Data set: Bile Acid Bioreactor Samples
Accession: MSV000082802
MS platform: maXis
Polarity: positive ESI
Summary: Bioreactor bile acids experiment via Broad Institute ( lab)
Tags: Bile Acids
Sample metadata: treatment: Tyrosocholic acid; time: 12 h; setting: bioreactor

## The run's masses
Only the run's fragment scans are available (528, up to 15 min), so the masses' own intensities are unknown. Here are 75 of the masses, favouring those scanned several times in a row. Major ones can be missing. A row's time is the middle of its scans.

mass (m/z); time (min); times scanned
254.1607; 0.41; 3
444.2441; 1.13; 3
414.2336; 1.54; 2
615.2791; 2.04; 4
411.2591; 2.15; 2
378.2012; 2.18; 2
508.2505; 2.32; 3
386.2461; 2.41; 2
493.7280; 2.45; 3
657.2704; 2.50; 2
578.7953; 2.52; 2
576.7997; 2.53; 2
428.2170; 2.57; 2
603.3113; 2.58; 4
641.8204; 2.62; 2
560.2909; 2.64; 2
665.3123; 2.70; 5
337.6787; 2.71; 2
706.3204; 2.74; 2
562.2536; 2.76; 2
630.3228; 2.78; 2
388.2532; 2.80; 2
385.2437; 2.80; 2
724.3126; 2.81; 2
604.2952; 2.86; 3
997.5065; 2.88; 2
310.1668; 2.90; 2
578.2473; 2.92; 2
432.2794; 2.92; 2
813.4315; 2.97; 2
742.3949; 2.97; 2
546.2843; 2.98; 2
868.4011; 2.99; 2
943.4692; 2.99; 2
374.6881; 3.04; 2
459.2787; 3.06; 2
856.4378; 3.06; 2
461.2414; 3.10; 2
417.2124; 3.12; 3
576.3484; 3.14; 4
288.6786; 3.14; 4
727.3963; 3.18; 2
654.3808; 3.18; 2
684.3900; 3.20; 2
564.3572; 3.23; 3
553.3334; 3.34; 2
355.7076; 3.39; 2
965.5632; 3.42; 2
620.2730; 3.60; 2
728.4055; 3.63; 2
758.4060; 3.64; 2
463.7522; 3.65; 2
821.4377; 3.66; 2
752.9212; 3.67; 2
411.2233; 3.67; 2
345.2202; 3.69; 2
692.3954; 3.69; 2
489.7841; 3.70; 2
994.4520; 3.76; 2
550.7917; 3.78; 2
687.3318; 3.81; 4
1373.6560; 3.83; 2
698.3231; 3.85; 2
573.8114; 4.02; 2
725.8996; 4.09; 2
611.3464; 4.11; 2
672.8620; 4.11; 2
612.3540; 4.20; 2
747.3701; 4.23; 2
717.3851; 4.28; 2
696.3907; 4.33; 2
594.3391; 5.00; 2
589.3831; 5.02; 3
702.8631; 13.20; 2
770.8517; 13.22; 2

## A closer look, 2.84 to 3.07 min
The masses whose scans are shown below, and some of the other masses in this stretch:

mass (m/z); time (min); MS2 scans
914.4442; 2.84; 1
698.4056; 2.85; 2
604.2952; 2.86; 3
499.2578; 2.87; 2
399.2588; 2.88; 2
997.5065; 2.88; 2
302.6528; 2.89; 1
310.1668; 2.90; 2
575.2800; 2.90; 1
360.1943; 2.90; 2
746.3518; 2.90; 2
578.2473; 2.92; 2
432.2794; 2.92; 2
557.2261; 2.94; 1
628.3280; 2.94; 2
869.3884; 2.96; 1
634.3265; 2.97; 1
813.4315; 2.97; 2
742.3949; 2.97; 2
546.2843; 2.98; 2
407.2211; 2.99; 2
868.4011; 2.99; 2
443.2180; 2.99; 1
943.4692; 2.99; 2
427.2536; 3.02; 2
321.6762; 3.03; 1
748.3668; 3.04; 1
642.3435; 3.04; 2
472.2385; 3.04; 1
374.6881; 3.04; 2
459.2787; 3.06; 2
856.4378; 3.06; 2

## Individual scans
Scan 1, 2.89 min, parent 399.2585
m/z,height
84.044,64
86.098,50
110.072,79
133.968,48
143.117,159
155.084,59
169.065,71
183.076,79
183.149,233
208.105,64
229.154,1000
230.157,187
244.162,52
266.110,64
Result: Tentative composition C19H35N4O5+.
Assigned peaks:
  84.044 C4H6NO+
  86.098 C5H12N+
  110.072 C5H8N3+
  143.117 C7H15N2O+
  155.084 C12H11+
  169.065 C12H9O+
  183.076 C8H11N2O3+
  183.149 C10H19N2O+
  229.154 C11H21N2O3+
Chance of each structure for C19H34N4O5 [M+H]+:
  CCC(C)C(NC(=O)C1CCCN1C(=O)C(NC(=O)C(C)N)C(C)C)C(=O)O (22%)
  CCC(C)C(NC(=O)C1CCCN1C(=O)C(NC(=O)CN)C(C)CC)C(=O)O (in silico) (3%)
  not listed (75%)

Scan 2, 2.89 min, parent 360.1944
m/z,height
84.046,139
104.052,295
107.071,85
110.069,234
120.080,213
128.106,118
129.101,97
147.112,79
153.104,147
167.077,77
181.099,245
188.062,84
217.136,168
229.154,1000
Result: Ion C16H30N3O4S+, likely [M+H]+ of C16H29N3O4S; structure open. This scan alone may not settle the call.
Assigned peaks:
  84.046 C4H6NO+
  104.052 C4H10NS+
  107.071 C4H11O3+
  120.080 C8H10N+
  128.106 C7H14NO+
  129.101 C6H13N2O+
  147.112 C6H15N2O2+
  153.104 C8H13N2O+
  229.154 C11H21N2O3+
Chance of each structure for C16H29N3O4S [M+H]+:
  Met-Pro-Ile, CCC(C)C(NC(=O)C1CCCN1C(=O)C(N)CCSC)C(=O)O (21%)
  Met-Pro-Leu, CSCCC(N)C(=O)N1CCCC1C(=O)NC(CC(C)C)C(=O)O (17%)
  not listed (62%)

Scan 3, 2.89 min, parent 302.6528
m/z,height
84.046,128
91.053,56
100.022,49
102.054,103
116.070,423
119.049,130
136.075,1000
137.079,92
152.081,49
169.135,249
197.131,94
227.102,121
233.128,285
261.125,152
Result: Small ions: 102.054 C4H8NO2+, 84.046 C4H6NO+.

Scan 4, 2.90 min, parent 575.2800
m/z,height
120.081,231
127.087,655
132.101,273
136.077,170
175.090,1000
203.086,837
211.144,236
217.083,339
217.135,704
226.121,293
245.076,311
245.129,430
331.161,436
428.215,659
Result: Ion C27H39N6O8+, likely [M+H]+ of C27H38N6O8; structure open.
Assigned peaks:
  120.081 C8H10N+
  127.087 C6H11N2O+
  132.101 C6H14NO2+
  136.077 C8H10NO+
  203.086 C16H11+
  211.144 C11H19N2O2+
  217.135 C13H17N2O+
  245.129 C14H17N2O2+
Chance of each structure for C27H38N6O8 [M+H]+:
  CC(NC(=O)CNC(=O)C1CCCN1C(=O)C1CCCN1C(=O)C(N)Cc1ccccc1)C(=O)NC(CO)C(=O)O (in silico) (14%)
  NC(=O)CCC(NC(=O)C1CCCN1C(=O)C1CCCN1C(=O)C(N)Cc1ccccc1)C(=O)NC(CO)C(=O)O (7%)
  not listed (79%)

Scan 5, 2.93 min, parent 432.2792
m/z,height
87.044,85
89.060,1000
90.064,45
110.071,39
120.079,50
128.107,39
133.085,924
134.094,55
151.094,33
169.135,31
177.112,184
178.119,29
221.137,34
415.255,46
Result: Likely Nonaethylene glycol, OCCOCCOCCOCCOCCOCCOCCOCCOCCO (C18H38O10, [M+NH4]+). Class: Organooxygen compounds.
Assigned peaks:
  87.044 C4H7O2+
  89.060 C4H9O2+ from *CCOCCO
  133.085 C6H13O3+ from *CCOCCOCCO
  177.112 C8H17O4+ from *CCOCCOCCOCCO
  415.255 C18H39O10+ loss of NH3
Chance of each structure for C18H38O10 [M+NH4]+:
  Nonaethylene glycol, OCCOCCOCCOCCOCCOCCOCCOCCOCCO (85%)
  not listed (15%)

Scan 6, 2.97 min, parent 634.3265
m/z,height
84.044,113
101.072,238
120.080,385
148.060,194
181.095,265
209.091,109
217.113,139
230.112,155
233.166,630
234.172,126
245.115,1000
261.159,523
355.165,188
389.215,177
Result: Tentative composition C30H45N6O9+. What was isolated is the M+1 isotope of that ion.

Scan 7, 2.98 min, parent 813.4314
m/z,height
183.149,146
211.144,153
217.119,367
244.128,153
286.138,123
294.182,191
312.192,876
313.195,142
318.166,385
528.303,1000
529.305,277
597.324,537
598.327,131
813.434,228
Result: Ion C36H61N8O13+, likely [M+H]+ of C36H60N8O13; structure open.
Assigned peaks:
  183.149 C10H19N2O+
  211.144 C11H19N2O2+
  813.434 precursor

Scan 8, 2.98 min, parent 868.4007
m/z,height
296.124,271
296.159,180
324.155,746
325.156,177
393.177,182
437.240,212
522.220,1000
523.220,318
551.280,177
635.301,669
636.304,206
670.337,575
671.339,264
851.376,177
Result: Tentative composition C37H58N9O15+.
Assigned peaks:
  851.376 C37H55N8O15+ loss of NH3

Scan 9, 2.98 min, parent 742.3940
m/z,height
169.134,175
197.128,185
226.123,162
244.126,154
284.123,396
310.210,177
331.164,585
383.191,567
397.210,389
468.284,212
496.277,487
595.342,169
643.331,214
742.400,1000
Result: Tentatively CCC(C)C(NC(=O)C(CCC(=O)O)NC(=O)CNC(=O)C1CCCN1C(=O)C(N)C(C)C)C(=O)NC(C(=O)NC(CCC(=O)O)C(=O)O)C(C)C or a related isomer (C33H55N7O12, [M+H]+).
Assigned peaks:
  169.134 C9H17N2O+
  197.128 C10H17N2O2+
  244.126 C5H18N5O6+
  643.331 C28H47N6O11+ loss of C5H9NO
  742.400 precursor
Chance of each structure for C33H55N7O12 [M+H]+:
  CCC(C)C(NC(=O)C(CCC(=O)O)NC(=O)CNC(=O)C1CCCN1C(=O)C(N)C(C)C)C(=O)NC(C(=O)NC(CCC(=O)O)C(=O)O)C(C)C (29%)
  not listed (71%)

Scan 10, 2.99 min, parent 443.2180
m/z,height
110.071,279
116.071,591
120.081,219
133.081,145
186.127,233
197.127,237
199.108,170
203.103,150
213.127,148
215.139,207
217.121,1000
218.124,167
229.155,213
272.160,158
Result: Ranked ion formulas (unconfirmed): C24H31N2O6+ 0.25. Small ions: 116.071 C5H10NO2+.

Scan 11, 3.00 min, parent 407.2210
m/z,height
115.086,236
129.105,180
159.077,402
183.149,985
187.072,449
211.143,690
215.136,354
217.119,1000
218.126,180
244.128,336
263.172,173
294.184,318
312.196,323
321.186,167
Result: Ranked ion formulas (unconfirmed): C18H35N2O6S+ 0.12. Small ions: 115.086 C5H11N2O+.

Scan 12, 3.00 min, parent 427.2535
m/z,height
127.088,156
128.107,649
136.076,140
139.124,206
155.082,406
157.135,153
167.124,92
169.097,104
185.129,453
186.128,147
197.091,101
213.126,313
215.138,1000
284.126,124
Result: Ion C20H35N4O6+, likely [M+H]+ of C20H34N4O6; structure open. This scan alone may not settle the call.
Assigned peaks:
  127.088 C6H11N2O+
  128.107 C7H14NO+
  136.076 C8H10NO+
  139.124 C8H15N2+
  155.082 C7H11N2O2+
  157.135 C8H17N2O+
  169.097 C8H13N2O2+
  185.129 C9H17N2O2+
  186.128 C13H16N+
  197.091 C9H13N2O3+
  215.138 C10H19N2O3+

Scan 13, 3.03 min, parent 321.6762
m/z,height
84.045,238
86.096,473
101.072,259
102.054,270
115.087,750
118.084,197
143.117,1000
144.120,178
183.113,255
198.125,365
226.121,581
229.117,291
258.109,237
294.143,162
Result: Small ions: 118.084 C5H12NO2+, 115.087 C5H11N2O+, 102.054 C4H8NO2+, 101.072 C4H9N2O+, 86.096 C5H12N+, 84.045 C4H6NO+.

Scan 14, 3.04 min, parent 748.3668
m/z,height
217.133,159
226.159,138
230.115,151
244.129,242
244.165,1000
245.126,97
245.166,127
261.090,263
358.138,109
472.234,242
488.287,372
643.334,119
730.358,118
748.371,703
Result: [M+H]+ of C35H53N7O9S; probably CSCCC(NC(=O)C(N)CCC(=O)O)C(=O)N1CCCC1C(=O)NC(Cc1ccccc1)C(=O)N1CCCC1C(=O)NC(CCCCN)C(=O)O or a near isomer.
Assigned peaks:
  217.133 C13H17N2O+
  226.159 C16H20N+
  244.165 C11H22N3O3+
  730.358 C35H52N7O8S+ loss of H2O
  748.371 precursor

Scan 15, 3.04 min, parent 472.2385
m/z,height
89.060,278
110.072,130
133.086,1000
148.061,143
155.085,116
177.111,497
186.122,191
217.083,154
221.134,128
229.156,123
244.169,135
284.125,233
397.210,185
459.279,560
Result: Precursor loses C2H5NO2 to 397.210. Small ions: 89.060 C4H9O2+.

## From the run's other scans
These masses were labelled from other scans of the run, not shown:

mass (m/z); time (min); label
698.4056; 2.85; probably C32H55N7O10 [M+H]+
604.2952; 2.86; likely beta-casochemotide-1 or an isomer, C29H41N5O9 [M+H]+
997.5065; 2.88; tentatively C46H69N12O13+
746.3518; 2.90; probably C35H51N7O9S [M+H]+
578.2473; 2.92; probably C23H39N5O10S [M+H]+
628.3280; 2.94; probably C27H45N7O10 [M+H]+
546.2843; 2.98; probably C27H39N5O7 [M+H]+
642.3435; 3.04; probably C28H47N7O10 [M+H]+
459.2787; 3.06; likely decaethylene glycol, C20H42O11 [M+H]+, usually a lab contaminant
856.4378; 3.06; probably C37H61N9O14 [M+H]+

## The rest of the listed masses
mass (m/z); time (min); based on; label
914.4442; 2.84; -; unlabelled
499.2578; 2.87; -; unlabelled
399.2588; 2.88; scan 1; tentatively C19H35N4O5+
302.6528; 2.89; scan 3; unlabelled
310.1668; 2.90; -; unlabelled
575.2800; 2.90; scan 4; probably C27H38N6O8 [M+H]+
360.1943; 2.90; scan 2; probably C16H29N3O4S [M+H]+
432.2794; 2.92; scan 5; likely Nonaethylene glycol, C18H38O10 [M+NH4]+, usually a lab contaminant
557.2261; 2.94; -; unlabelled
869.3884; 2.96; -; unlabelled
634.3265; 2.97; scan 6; perhaps an isotope peak of C30H45N6O9+
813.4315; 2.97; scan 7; probably C36H60N8O13 [M+H]+
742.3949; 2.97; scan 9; tentatively CCC(C)C(NC(=O)C(CCC(=O)O)NC(=O)CNC(=O)C1CCCN1C(=O)C(N)C(C)C)C(=O)NC(C(=O)NC(CCC(=O)O)C(=O)O)C(C)C or an isomer, C33H55N7O12 [M+H]+
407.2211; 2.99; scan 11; unlabelled
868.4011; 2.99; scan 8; tentatively C37H58N9O15+
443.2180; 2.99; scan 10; unlabelled
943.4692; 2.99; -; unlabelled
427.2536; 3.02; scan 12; probably C20H34N4O6 [M+H]+
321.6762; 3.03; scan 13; unlabelled
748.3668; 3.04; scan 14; likely CSCCC(NC(=O)C(N)CCC(=O)O)C(=O)N1CCCC1C(=O)NC(Cc1ccccc1)C(=O)N1CCCC1C(=O)NC(CCCCN)C(=O)O or an isomer, C35H53N7O9S [M+H]+
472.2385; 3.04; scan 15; unlabelled
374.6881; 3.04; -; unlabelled